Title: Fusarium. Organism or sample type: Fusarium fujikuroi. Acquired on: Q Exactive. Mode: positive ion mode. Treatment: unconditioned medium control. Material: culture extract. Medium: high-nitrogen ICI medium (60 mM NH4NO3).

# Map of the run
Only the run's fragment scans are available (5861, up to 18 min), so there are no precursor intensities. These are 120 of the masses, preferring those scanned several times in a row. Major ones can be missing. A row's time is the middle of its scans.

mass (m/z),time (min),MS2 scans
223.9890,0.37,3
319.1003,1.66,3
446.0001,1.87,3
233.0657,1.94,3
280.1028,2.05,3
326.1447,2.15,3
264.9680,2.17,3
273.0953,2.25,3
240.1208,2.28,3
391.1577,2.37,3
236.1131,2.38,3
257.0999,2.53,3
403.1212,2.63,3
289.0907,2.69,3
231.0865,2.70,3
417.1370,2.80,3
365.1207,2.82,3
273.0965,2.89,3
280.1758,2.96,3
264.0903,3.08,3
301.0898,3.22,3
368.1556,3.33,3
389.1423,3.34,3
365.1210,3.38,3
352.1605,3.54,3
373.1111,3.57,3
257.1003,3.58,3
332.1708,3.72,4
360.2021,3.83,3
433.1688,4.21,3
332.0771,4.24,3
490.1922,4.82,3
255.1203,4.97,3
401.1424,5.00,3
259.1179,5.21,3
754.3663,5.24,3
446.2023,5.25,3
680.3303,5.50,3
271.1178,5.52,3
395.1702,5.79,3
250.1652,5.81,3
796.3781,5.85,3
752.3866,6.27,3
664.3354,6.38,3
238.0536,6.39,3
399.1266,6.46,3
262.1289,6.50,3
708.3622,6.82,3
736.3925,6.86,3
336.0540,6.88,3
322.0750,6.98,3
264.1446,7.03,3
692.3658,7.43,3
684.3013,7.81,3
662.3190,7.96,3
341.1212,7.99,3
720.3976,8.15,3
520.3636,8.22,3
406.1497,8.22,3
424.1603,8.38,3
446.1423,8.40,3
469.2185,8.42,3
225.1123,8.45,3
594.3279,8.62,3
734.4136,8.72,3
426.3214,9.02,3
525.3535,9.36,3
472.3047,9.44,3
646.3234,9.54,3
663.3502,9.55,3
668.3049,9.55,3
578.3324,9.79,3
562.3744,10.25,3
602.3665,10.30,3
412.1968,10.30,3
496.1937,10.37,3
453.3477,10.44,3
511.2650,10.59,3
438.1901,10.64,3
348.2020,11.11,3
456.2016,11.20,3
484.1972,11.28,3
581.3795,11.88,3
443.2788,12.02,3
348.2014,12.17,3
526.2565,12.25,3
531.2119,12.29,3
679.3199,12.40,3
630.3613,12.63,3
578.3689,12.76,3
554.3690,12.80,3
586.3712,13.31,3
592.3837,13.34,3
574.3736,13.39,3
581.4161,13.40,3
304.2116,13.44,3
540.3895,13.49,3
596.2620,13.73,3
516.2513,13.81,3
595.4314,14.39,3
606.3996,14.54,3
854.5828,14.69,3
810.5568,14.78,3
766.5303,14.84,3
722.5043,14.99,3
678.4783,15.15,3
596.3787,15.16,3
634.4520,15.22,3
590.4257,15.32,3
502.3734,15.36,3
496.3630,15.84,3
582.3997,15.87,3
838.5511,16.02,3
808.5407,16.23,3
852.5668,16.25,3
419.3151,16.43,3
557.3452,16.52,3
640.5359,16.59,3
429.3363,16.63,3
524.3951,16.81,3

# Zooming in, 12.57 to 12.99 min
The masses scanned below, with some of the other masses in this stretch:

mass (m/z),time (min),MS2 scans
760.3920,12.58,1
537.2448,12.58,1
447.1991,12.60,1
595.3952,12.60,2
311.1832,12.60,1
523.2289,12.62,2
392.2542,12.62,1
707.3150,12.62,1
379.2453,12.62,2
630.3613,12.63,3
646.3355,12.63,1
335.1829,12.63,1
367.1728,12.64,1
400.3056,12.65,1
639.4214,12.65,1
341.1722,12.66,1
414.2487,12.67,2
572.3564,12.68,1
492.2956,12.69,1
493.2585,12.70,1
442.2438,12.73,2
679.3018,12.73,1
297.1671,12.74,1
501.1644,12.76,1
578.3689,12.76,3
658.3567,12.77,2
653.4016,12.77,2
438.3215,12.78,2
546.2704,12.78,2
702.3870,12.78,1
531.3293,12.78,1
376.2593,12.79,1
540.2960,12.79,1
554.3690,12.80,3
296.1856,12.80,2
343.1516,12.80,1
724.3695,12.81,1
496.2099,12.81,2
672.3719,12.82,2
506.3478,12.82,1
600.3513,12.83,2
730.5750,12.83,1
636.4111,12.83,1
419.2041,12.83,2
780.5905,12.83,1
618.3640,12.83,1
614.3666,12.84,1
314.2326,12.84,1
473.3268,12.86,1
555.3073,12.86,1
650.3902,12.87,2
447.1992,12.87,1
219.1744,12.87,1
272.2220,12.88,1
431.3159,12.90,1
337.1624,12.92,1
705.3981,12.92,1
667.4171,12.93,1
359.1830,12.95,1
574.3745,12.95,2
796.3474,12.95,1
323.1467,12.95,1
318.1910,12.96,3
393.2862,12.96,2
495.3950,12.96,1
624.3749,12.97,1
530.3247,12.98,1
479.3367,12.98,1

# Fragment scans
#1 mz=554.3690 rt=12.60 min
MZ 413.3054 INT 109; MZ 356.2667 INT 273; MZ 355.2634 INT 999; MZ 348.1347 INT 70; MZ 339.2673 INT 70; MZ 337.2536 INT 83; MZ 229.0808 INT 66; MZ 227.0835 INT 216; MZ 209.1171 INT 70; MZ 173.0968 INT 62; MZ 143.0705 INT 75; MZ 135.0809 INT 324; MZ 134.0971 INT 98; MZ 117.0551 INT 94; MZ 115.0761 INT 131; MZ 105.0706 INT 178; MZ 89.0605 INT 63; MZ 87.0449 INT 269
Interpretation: Ion formula probably C30H52NO8+. A better scan would help confirm this.

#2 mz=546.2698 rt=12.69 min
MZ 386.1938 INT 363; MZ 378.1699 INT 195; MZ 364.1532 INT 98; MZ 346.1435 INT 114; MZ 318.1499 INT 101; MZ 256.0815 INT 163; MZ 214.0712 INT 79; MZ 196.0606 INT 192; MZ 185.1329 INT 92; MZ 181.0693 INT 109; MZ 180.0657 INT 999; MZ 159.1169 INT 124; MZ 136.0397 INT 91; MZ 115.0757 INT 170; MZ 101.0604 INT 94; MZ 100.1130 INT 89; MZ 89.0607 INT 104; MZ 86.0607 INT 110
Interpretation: Likely formula C29H39NO9 ([M+H]+, ion C29H40NO9+).
Annotated peaks: 86.0607 C4H8NO+ | 89.0607 C4H9O2+ | 100.1130 C6H14N+ | 101.0604 C5H9O2+ | 115.0757 C6H11O2+ | 136.0397 C7H6NO2+ | 159.1169 C12H15+ | 180.0657 C9H10NO3+ | 185.1329 C14H17+ | 196.0606 C9H10NO4+ | 214.0712 C9H12NO5+ | 256.0815 C11H14NO6+ | 346.1435 C19H22O6+• | 378.1699 C20H26O7+• | 386.1938 C19H30O8+•

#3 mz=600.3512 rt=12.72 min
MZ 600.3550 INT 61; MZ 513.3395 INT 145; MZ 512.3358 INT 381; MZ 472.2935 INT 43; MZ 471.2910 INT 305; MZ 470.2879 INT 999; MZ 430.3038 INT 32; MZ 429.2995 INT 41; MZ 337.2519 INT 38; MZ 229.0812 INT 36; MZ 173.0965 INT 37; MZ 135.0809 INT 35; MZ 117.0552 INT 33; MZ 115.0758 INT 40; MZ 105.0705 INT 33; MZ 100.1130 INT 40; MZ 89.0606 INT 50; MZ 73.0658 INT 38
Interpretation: Ion formula probably C32H51NNaO8+. This ion alone may not settle the call.
Annotated peaks: 115.0758 C6H11O2+ | 470.2879 C26H41NNaO5+ loss of C6H10O3 | 512.3358 C29H47NNaO5+ loss of C3H4O3 | 600.3550 C32H51NNaO8+ (precursor)

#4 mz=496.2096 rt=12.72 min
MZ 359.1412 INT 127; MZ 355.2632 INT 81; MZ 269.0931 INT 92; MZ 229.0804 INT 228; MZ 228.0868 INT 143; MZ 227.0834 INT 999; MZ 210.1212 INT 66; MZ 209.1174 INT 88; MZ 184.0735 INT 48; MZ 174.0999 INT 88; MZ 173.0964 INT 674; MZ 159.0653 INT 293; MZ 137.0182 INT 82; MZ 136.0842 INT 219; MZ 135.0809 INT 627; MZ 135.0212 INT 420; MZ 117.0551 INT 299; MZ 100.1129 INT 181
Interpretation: [M+NH4]+ of C25H31ClO7; a weak lead is CC(=O)OCC(COc1ccc(C(C)(C)c2ccc(OCC(O)CCl)cc2)cc1)OC(C)=O or something close to it.
Annotated peaks: 117.0551 C5H9O3+ | 135.0212 C5H8ClO2+ | 135.0809 C9H11O+ | 159.0653 C7H11O4+ | 173.0964 C12H13O+ | 209.1174 C12H17O3+ | 227.0834 C12H16ClO2+ | 355.2632 C24H35O2+ loss of CClNO5 | 359.1412 C21H24ClO3+ loss of C4H11NO4
Chance of each structure for C25H31ClO7 [M+NH4]+: CC(=O)OCC(COc1ccc(C(C)(C)c2ccc(OCC(O)CCl)cc2)cc1)OC(C)=O: 0.39 | CC(=O)OCC(O)COc1ccc(C(C)(C)c2ccc(OCC(CCl)OC(C)=O)cc2)cc1 (in silico): 0.03 | something else: 0.58

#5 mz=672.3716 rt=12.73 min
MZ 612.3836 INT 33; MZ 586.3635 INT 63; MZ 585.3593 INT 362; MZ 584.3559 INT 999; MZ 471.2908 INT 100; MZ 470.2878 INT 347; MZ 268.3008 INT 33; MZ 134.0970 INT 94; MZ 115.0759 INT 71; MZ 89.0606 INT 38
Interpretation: Small ions: 134.0970 C9H12N+, 115.0759 C6H11O2+.

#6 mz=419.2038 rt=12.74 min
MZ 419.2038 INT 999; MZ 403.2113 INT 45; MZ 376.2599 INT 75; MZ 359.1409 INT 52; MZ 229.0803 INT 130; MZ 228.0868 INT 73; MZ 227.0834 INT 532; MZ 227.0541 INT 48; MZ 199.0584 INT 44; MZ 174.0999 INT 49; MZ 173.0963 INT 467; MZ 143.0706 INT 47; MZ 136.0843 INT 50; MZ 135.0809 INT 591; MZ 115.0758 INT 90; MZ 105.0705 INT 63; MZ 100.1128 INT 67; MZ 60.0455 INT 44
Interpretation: Ion formula probably C21H32NaO7+.
Annotated peaks: 105.0705 C8H9+ | 115.0758 C6H11O2+ | 135.0809 C9H11O+ | 173.0963 C12H13O+ | 199.0584 C7H12NaO5+ | 227.0541 C8H12NaO6+ loss of C13H20O | 419.2038 C21H32NaO7+ (precursor)

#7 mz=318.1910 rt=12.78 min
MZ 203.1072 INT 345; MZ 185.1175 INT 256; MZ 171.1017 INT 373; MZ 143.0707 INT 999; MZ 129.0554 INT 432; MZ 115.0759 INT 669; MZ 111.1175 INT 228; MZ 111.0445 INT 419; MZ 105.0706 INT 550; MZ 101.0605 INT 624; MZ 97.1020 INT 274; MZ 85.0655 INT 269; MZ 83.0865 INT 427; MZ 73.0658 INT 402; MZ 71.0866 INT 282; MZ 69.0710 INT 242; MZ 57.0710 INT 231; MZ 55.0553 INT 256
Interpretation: Likely formula C15H24O6 ([M+NH4]+, ion C15H28NO6+).
Annotated peaks: 55.0553 C4H7+ | 57.0710 C4H9+ | 69.0710 C5H9+ | 71.0866 C5H11+ | 73.0658 C4H9O+ | 83.0865 C6H11+ | 85.0655 C5H9O+ | 97.1020 C7H13+ | 101.0605 C5H9O2+ | 105.0706 C8H9+ | 111.0445 C6H7O2+ | 111.1175 C8H15+ | 115.0759 C6H11O2+ | 129.0554 C6H9O3+ loss of C9H19NO3 | 171.1017 C9H15O3+ loss of C6H13NO3 | 185.1175 C10H17O3+ loss of C5H11NO3 | 203.1072 C13H15O2+

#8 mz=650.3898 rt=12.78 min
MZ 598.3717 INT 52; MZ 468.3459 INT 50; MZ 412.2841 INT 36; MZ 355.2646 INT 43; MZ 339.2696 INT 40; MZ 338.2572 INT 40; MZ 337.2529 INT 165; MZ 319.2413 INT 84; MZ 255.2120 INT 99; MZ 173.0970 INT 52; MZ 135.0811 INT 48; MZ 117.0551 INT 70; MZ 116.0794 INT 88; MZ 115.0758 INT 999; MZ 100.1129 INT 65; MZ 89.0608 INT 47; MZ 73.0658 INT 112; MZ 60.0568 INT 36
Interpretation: Ion formula probably C35H56NO10+.
Annotated peaks: 73.0658 C4H9O+ | 115.0758 C6H11O2+ | 117.0551 C5H9O3+ | 135.0811 C9H11O+ | 173.0970 C12H13O+ | 255.2120 C19H27+ | 319.2413 C24H31+ | 337.2529 C24H33O+ | 339.2696 C24H35O+ | 355.2646 C24H35O2+

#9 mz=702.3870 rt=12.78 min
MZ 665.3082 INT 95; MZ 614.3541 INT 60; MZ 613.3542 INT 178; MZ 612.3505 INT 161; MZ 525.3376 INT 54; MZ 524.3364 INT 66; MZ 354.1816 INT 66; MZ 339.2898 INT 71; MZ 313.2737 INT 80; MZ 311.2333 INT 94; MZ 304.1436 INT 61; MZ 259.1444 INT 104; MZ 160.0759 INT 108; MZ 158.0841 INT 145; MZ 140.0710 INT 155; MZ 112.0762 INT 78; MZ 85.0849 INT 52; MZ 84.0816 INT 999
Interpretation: Ion formula probably C39H52N5O7+.
Annotated peaks: 84.0816 C5H10N+ | 112.0762 C6H10NO+ | 140.0710 C7H10NO2+ | 158.0841 C10H10N2+• | 160.0759 C10H10NO+ | 259.1444 C15H19N2O2+ | 311.2333 C17H31N2O3+ | 313.2737 C19H37O3+ | 339.2898 C21H39O3+ | 354.1816 C20H24N3O3+ | 525.3376 C36H45O3+ loss of C3H7N5O4 | 612.3505 C33H48N4O7+• | 613.3542 C37H47N3O5+• | 614.3541 C32H48N5O7+ loss of C7H4

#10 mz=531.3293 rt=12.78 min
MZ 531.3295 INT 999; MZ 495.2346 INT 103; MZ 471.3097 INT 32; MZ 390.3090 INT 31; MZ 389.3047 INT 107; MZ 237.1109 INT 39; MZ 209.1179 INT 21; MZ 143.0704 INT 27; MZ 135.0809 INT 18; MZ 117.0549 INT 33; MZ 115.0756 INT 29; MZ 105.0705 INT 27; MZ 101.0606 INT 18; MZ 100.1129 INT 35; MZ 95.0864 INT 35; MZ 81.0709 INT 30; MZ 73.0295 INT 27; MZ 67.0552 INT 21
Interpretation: Likely formula C29H48O7 ([M+Na]+, ion C29H48NaO7+).
Annotated peaks: 67.0552 C5H7+ | 73.0295 C3H5O2+ | 81.0709 C6H9+ | 95.0864 C7H11+ | 101.0606 C5H9O2+ | 105.0705 C8H9+ | 115.0756 C6H11O2+ | 117.0549 C5H9O3+ | 135.0809 C9H11O+ | 209.1179 C12H17O3+ | 237.1109 C11H18NaO4+ | 471.3097 C27H44NaO5+ loss of C2H4O2 | 531.3295 C29H48NaO7+ (precursor)

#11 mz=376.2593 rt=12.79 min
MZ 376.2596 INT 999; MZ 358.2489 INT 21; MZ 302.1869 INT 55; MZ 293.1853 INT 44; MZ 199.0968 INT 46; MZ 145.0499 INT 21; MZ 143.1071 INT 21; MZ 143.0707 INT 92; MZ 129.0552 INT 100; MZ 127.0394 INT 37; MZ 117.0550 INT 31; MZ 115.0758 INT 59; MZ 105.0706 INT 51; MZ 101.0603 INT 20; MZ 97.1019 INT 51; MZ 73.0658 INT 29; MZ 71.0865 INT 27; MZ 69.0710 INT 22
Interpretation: Ion formula probably C21H34N3O3+.
Annotated peaks: 69.0710 C5H9+ | 71.0865 C5H11+ | 73.0658 C4H9O+ | 97.1019 C7H13+ | 101.0603 C5H9O2+ | 105.0706 C8H9+ | 115.0758 C6H11O2+ | 117.0550 C5H9O3+ | 127.0394 C6H7O3+ | 129.0552 C6H9O3+ | 143.1071 C8H15O2+ | 293.1853 C16H25N2O3+ loss of C5H9N | 302.1869 C17H24N3O2+ loss of C4H10O | 358.2489 C21H32N3O2+ loss of H2O | 376.2596 C21H34N3O3+ (precursor)

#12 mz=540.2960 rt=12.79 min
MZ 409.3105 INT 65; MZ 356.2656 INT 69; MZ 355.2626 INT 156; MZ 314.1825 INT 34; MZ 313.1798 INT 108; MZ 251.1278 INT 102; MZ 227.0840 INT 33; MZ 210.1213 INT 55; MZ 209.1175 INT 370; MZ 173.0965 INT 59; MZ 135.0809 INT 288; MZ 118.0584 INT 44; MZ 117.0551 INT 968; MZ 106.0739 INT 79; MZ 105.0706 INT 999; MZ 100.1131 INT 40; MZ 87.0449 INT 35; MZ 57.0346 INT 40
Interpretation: Ion formula probably C31H42NO7+.
Annotated peaks: 57.0346 C3H5O+ | 105.0706 C8H9+ | 117.0551 C5H9O3+ | 135.0809 C9H11O+ | 173.0965 C12H13O+ | 209.1175 C12H17O3+ | 251.1278 C14H19O4+ | 313.1798 C20H25O3+ | 355.2626 C24H35O2+ loss of C7H7NO5 | 409.3105 C28H41O2+ loss of C3HNO5

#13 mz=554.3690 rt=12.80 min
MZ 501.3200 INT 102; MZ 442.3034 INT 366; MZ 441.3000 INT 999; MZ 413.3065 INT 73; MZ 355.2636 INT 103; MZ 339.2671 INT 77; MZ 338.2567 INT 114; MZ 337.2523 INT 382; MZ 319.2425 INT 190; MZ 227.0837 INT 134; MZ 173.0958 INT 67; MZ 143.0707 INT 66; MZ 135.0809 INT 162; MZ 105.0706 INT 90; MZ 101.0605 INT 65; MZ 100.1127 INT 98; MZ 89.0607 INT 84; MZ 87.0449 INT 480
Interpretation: Likely formula C30H48O8 ([M+NH4]+, ion C30H52NO8+).
Annotated peaks: 87.0449 C4H7O2+ | 101.0605 C5H9O2+ | 105.0706 C8H9+ | 135.0809 C9H11O+ | 173.0958 C12H13O+ | 413.3065 C27H41O3+ | 441.3000 C28H41O4+ | 501.3200 C30H45O6+ loss of 2 H2O + NH3

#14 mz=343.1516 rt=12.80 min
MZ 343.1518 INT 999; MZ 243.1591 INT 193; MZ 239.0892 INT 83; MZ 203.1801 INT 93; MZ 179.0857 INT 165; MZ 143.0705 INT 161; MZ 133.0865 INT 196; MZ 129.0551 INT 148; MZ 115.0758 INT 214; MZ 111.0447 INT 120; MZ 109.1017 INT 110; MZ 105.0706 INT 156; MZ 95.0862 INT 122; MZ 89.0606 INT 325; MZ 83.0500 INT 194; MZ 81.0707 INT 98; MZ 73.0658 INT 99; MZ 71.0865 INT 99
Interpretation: Ion formula probably C18H24NaO5+. A better scan would help confirm this.
Annotated peaks: 71.0865 C5H11+ | 73.0658 C4H9O+ | 81.0707 C6H9+ | 83.0500 C5H7O+ | 95.0862 C7H11+ | 105.0706 C8H9+ | 109.1017 C8H13+ | 111.0447 C6H7O2+ | 115.0758 C6H11O2+ | 129.0551 C6H9O3+ | 179.0857 C14H11+ | 203.1801 C15H23+ loss of C3HNaO5 | 239.0892 C10H16NaO5+ loss of C8H8 | 343.1518 C18H24NaO5+ (precursor)

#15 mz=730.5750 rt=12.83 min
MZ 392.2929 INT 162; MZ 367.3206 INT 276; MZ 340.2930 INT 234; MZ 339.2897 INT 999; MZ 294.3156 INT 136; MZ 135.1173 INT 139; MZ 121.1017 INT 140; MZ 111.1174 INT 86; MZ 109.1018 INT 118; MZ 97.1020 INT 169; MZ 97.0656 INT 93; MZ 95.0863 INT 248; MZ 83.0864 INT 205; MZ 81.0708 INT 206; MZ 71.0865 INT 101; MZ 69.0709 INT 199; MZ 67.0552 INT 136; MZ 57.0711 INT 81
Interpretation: Ion formula C41H81NO7P+; adduct and structure open.
Annotated peaks: 67.0552 C5H7+ | 69.0709 C5H9+ | 71.0865 C5H11+ | 81.0708 C6H9+ | 83.0864 C6H11+ | 95.0863 C7H11+ | 97.0656 C6H9O+ | 97.1020 C7H13+ | 109.1018 C8H13+ | 111.1174 C8H15+ | 121.1017 C9H13+ | 135.1173 C10H15+ | 294.3156 C20H40N+ | 339.2897 C21H39O3+ | 367.3206 C23H43O3+ | 392.2929 C20H43NO4P+

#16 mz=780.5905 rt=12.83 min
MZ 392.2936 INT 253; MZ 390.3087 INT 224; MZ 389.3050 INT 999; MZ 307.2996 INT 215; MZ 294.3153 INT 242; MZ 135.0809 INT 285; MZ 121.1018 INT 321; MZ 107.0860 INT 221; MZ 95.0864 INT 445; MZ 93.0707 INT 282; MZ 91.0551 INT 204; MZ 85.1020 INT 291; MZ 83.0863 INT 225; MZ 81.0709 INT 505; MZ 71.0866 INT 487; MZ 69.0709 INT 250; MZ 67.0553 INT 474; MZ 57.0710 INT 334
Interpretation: Ion formula C45H83NO7P+; adduct and structure open.
Annotated peaks: 67.0553 C5H7+ | 69.0709 C5H9+ | 71.0866 C5H11+ | 81.0709 C6H9+ | 83.0863 C6H11+ | 85.1020 C6H13+ | 91.0551 C7H7+ | 93.0707 C7H9+ | 95.0864 C7H11+ | 107.0860 C8H11+ | 121.1018 C9H13+ | 135.0809 C9H11O+ | 294.3153 C20H40N+ | 307.2996 C21H39O+ | 389.3050 C25H41O3+ | 392.2936 C20H43NO4P+

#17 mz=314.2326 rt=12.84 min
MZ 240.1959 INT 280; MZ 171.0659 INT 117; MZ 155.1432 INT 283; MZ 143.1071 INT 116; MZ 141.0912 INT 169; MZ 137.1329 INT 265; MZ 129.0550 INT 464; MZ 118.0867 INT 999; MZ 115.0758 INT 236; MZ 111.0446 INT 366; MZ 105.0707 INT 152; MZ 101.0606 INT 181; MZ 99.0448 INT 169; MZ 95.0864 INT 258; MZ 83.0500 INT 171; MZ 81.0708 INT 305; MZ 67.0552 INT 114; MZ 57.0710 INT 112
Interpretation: Ion formula C17H32NO4+; adduct and structure open.
Annotated peaks: 57.0710 C4H9+ | 67.0552 C5H7+ | 81.0708 C6H9+ | 83.0500 C5H7O+ | 95.0864 C7H11+ | 99.0448 C5H7O2+ | 101.0606 C5H9O2+ | 105.0707 C8H9+ | 111.0446 C6H7O2+ | 115.0758 C6H11O2+ loss of C11H21NO2 | 118.0867 C5H12NO2+ loss of C12H20O2 | 129.0550 C6H9O3+ loss of C11H23NO | 137.1329 C10H17+ loss of C7H15NO4 | 141.0912 C8H13O2+ loss of C9H19NO2 | 143.1071 C8H15O2+ loss of C9H17NO2 | 155.1432 C10H19O+ loss of C7H13NO3 | 171.0659 C8H11O4+ loss of C9H21N | 240.1959 C14H26NO2+ loss of C3H6O2

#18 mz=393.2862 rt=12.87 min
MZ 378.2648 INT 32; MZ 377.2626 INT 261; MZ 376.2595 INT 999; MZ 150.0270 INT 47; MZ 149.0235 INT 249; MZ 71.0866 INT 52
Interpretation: Ion formula probably C21H37N4O3+.
Annotated peaks: 71.0866 C5H11+ | 149.0235 C8H5O3+ | 376.2595 C21H34N3O3+ loss of NH3
Chance of each structure for C21H33N3O3 [M+NH4]+: CC(C)(C)C(=O)Nc1cc(NC(=O)C(C)(C)C)cc(NC(=O)C(C)(C)C)c1: 0.25 | something else: 0.75

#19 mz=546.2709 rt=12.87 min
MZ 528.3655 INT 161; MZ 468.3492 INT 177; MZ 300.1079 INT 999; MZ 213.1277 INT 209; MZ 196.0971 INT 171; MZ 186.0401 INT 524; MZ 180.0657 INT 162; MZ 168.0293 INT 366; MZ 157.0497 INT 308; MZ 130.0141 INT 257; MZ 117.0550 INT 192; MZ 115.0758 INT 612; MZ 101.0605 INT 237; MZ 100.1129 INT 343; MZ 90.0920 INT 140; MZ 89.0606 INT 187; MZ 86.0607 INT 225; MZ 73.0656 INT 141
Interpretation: Likely formula C29H39NO9 ([M+H]+, ion C29H40NO9+). A better scan would help confirm this.
Annotated peaks: 73.0656 C4H9O+ | 86.0607 C4H8NO+ | 89.0606 C4H9O2+ | 90.0920 C4H12NO+ | 100.1129 C6H14N+ | 101.0605 C5H9O2+ | 115.0758 C6H11O2+ | 117.0550 C5H9O3+ | 130.0141 C4H4NO4+ | 157.0497 C7H9O4+ | 168.0293 C7H6NO4+ | 180.0657 C9H10NO3+ | 186.0401 C7H8NO5+ | 196.0971 C10H14NO3+ | 213.1277 C15H17O+ | 300.1079 C13H18NO7+

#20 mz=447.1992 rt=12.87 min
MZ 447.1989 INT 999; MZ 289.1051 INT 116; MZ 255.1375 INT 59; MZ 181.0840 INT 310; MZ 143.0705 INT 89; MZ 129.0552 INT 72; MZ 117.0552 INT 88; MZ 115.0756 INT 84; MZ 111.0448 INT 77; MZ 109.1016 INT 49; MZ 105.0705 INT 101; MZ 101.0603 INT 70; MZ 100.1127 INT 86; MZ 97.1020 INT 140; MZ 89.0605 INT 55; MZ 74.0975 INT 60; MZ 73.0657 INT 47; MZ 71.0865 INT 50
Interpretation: Small ions: 129.0552 C6H9O3+, 117.0552 C5H9O3+, 115.0756 C6H11O2+, 111.0448 C6H7O2+, 109.1016 C8H13+, 105.0705 C8H9+, 101.0603 C5H9O2+, 100.1127 C6H14N+, 97.1020 C7H13+, 89.0605 C4H9O2+, 73.0657 C4H9O+, 71.0865 C5H11+.

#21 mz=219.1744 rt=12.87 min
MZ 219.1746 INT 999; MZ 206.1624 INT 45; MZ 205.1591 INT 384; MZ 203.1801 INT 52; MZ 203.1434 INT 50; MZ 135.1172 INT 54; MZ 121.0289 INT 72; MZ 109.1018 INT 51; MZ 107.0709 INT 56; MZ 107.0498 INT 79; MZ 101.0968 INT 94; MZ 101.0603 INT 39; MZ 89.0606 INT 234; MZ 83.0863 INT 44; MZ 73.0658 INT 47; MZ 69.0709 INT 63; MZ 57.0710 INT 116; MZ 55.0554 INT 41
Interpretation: Ion formula C15H23O+; adduct and structure open.
Annotated peaks: 57.0710 C4H9+ loss of C11H14O | 69.0709 C5H9+ loss of C10H14O | 73.0658 C4H9O+ loss of C11H14 | 83.0863 C6H11+ loss of C9H12O | 101.0968 C6H13O+ loss of C9H10 | 107.0498 C7H7O+ loss of C8H16 | 109.1018 C8H13+ loss of C7H10O | 135.1172 C10H15+ loss of C5H8O | 203.1434 C14H19O+ loss of CH4 | 205.1591 C14H21O+ loss of CH2 | 219.1746 C15H23O+ (precursor)
Chance of each structure for C15H22O [M+H]+: beta-Sinensal, C=CC(=C)CCC=C(C)CCC=C(C)C=O: 0.23 | alpha-Sinensal, C=CC(C)=CCC=C(C)CCC=C(C)C=O: 0.06 | something else: 0.71

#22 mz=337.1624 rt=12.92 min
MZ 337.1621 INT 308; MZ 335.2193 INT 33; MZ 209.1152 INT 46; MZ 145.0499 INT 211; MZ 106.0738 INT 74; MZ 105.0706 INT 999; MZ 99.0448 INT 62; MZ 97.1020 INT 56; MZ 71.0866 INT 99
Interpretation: Likely formula C16H26O6 ([M+Na]+, ion C16H26NaO6+). This ion alone may not settle the call.
Annotated peaks: 71.0866 C5H11+ | 97.1020 C7H13+ | 99.0448 C5H7O2+ | 105.0706 C8H9+ | 145.0499 C6H9O4+ loss of C10H17NaO2 | 209.1152 C10H18NaO3+ loss of C6H8O3 | 337.1621 C16H26NaO6+ (precursor)

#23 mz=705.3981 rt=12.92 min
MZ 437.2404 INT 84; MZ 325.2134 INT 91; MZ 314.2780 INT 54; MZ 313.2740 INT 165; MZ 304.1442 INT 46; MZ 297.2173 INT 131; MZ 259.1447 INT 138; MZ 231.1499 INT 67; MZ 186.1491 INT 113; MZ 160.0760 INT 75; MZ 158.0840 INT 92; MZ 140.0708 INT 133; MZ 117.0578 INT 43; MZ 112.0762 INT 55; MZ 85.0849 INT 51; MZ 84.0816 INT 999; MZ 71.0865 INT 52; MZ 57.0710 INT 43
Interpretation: Small ions: 112.0762 C6H10NO+, 84.0816 C5H10N+, 71.0865 C5H11+.

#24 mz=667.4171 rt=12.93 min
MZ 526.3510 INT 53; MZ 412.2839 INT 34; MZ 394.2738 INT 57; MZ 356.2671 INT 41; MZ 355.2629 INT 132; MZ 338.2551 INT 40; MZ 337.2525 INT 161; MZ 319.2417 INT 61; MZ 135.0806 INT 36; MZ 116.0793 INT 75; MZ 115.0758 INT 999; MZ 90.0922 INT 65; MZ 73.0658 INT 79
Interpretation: Small ions: 115.0758 C6H11O2+, 90.0922 C4H12NO+.

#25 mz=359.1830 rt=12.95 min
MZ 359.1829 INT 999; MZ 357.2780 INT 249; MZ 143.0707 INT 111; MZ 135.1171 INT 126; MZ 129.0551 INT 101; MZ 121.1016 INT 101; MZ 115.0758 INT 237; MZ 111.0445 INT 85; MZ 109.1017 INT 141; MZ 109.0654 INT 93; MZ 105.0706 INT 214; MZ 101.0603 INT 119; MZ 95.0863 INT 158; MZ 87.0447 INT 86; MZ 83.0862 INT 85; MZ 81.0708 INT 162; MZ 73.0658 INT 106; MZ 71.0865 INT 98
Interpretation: Ion formula probably C19H28NaO5+.
Annotated peaks: 71.0865 C5H11+ | 73.0658 C4H9O+ | 81.0708 C6H9+ | 83.0862 C6H11+ | 87.0447 C4H7O2+ | 95.0863 C7H11+ | 101.0603 C5H9O2+ | 105.0706 C8H9+ | 109.0654 C7H9O+ | 109.1017 C8H13+ | 111.0445 C6H7O2+ | 115.0758 C6H11O2+ | 121.1016 C9H13+ | 129.0551 C6H9O3+ | 135.1171 C10H15+ | 359.1829 C19H28NaO5+ (precursor)

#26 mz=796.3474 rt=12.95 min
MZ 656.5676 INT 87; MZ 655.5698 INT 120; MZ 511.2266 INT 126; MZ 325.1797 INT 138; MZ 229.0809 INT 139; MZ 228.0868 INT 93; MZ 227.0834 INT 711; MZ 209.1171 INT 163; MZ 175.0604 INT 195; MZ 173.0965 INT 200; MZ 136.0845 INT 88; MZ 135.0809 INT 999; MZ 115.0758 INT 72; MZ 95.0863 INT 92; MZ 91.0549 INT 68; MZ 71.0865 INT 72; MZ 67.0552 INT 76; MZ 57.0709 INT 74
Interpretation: Small ions: 135.0809 C9H11O+, 115.0758 C6H11O2+, 95.0863 C7H11+, 91.0549 C7H7+, 71.0865 C5H11+.

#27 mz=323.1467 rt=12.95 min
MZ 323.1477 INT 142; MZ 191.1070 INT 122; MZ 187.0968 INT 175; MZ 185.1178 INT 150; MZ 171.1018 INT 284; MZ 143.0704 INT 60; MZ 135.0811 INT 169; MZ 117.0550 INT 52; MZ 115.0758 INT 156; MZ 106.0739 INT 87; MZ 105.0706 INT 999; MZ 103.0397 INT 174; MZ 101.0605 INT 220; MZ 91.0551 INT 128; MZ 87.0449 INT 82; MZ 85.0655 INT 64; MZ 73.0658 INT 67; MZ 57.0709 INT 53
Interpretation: Appears at about the same time as scan 7, and the two masses fit one molecule, C15H24O6, as [M+NH4]+ there and [M+Na]+ here. The ion is then C15H24NaO6+.
Annotated peaks: 57.0709 C4H9+ | 73.0658 C4H9O+ | 85.0655 C5H9O+ | 87.0449 C4H7O2+ | 91.0551 C7H7+ | 101.0605 C5H9O2+ | 103.0397 C4H7O3+ | 105.0706 C8H9+ | 115.0758 C6H11O2+ | 117.0550 C5H9O3+ | 135.0811 C9H11O+ loss of C6H13NaO5 | 171.1018 C9H15O3+ loss of C6H9NaO3 | 185.1178 C10H17O3+ loss of C5H7NaO3 | 187.0968 C9H15O4+ loss of C6H9NaO2 | 191.1070 C12H15O2+ | 323.1477 C15H24NaO6+ (precursor)

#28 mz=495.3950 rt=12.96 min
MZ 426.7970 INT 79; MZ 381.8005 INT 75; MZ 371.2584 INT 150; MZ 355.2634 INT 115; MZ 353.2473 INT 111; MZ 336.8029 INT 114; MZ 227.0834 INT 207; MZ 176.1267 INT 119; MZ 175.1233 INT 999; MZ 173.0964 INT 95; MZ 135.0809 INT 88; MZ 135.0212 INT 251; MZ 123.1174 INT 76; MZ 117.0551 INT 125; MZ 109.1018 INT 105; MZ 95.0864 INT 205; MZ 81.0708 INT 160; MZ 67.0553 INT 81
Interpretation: Small ions: 135.0809 C9H11O+, 123.1174 C9H15+, 117.0551 C5H9O3+, 109.1018 C8H13+, 95.0864 C7H11+, 81.0708 C6H9+. Tentative formulas, best first: C32H51N2O2+ 0.14.

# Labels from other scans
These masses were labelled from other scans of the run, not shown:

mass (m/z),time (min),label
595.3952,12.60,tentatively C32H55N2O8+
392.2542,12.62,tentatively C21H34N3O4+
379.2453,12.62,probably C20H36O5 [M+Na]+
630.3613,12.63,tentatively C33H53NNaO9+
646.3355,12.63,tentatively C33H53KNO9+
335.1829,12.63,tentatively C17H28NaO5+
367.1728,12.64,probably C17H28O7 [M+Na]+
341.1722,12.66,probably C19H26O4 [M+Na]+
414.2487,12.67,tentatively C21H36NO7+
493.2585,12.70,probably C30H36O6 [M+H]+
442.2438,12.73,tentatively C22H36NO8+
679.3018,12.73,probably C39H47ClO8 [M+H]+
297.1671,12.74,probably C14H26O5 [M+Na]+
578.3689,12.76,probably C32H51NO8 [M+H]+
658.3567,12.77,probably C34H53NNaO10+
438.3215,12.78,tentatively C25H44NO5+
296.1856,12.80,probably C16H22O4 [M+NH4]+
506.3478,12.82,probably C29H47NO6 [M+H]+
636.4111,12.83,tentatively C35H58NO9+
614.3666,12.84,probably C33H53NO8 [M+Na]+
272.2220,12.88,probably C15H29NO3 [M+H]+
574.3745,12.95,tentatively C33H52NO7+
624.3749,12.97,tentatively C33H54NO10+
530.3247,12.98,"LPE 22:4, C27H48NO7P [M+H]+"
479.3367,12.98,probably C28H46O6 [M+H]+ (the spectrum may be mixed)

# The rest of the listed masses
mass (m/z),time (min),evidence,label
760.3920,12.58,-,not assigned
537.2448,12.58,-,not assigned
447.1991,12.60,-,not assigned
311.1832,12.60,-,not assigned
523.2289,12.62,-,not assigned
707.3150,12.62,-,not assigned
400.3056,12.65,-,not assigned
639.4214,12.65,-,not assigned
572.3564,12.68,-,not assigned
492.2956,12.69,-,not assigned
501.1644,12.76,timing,probably [M+Na]+ of the molecule that gives 496.2099 (C25H31ClO7)
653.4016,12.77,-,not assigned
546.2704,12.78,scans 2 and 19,probably C29H39NO9 [M+H]+
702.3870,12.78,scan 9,tentatively C39H52N5O7+
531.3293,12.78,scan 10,probably C29H48O7 [M+Na]+
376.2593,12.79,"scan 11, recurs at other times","tentatively C21H34N3O3+ (perhaps background, or a peak's tail)"
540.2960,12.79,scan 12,tentatively C31H42NO7+
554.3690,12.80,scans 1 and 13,probably C30H48O8 [M+NH4]+
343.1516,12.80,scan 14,tentatively C18H24NaO5+
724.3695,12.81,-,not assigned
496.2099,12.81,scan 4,"tentatively CC(=O)OCC(COc1ccc(C(C)(C)c2ccc(OCC(O)CCl)cc2)cc1)OC(C)=O or an isomer, C25H31ClO7 [M+NH4]+"
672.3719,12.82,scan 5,not assigned
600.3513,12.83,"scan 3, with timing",probably [M+Na]+ of the molecule that gives 578.3689 (C32H51NO8)
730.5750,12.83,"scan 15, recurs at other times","C41H81NO7P+ (perhaps background, or a peak's tail)"
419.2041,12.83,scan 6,tentatively C21H32NaO7+
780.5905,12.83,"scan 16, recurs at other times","C45H83NO7P+ (perhaps background, or a peak's tail)"
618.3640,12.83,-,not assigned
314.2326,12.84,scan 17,C17H32NO4+
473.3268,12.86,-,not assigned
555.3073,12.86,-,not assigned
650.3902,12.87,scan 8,tentatively C35H56NO10+
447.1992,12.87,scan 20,not assigned
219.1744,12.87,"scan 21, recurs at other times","C15H23O+ (perhaps background, or a peak's tail)"
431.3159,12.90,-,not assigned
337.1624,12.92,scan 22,probably C16H26O6 [M+Na]+
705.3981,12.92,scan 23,not assigned
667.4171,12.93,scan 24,not assigned
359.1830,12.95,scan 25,tentatively C19H28NaO5+
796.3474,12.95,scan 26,not assigned
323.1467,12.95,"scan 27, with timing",probably [M+Na]+ of the molecule that gives 318.1910 (C15H24O6)
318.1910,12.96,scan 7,probably C15H24O6 [M+NH4]+
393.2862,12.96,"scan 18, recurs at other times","tentatively C21H37N4O3+ (perhaps background, or a peak's tail)"
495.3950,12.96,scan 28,not assigned

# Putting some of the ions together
- At 12.76 min, 2 masses probably come from one molecule, C32H51NO8: 578.3689 [M+H]+ and 600.3513 [M+Na]+.
- At 12.81 min, 2 masses probably come from one molecule, tentatively CC(=O)OCC(COc1ccc(C(C)(C)c2ccc(OCC(O)CCl)cc2)cc1)OC(C)=O or an isomer (C25H31ClO7): 496.2099 [M+NH4]+ and 501.1644 [M+Na]+.
- At 12.96 min, 2 masses probably come from one molecule, C15H24O6: 318.1910 [M+NH4]+ and 323.1467 [M+Na]+.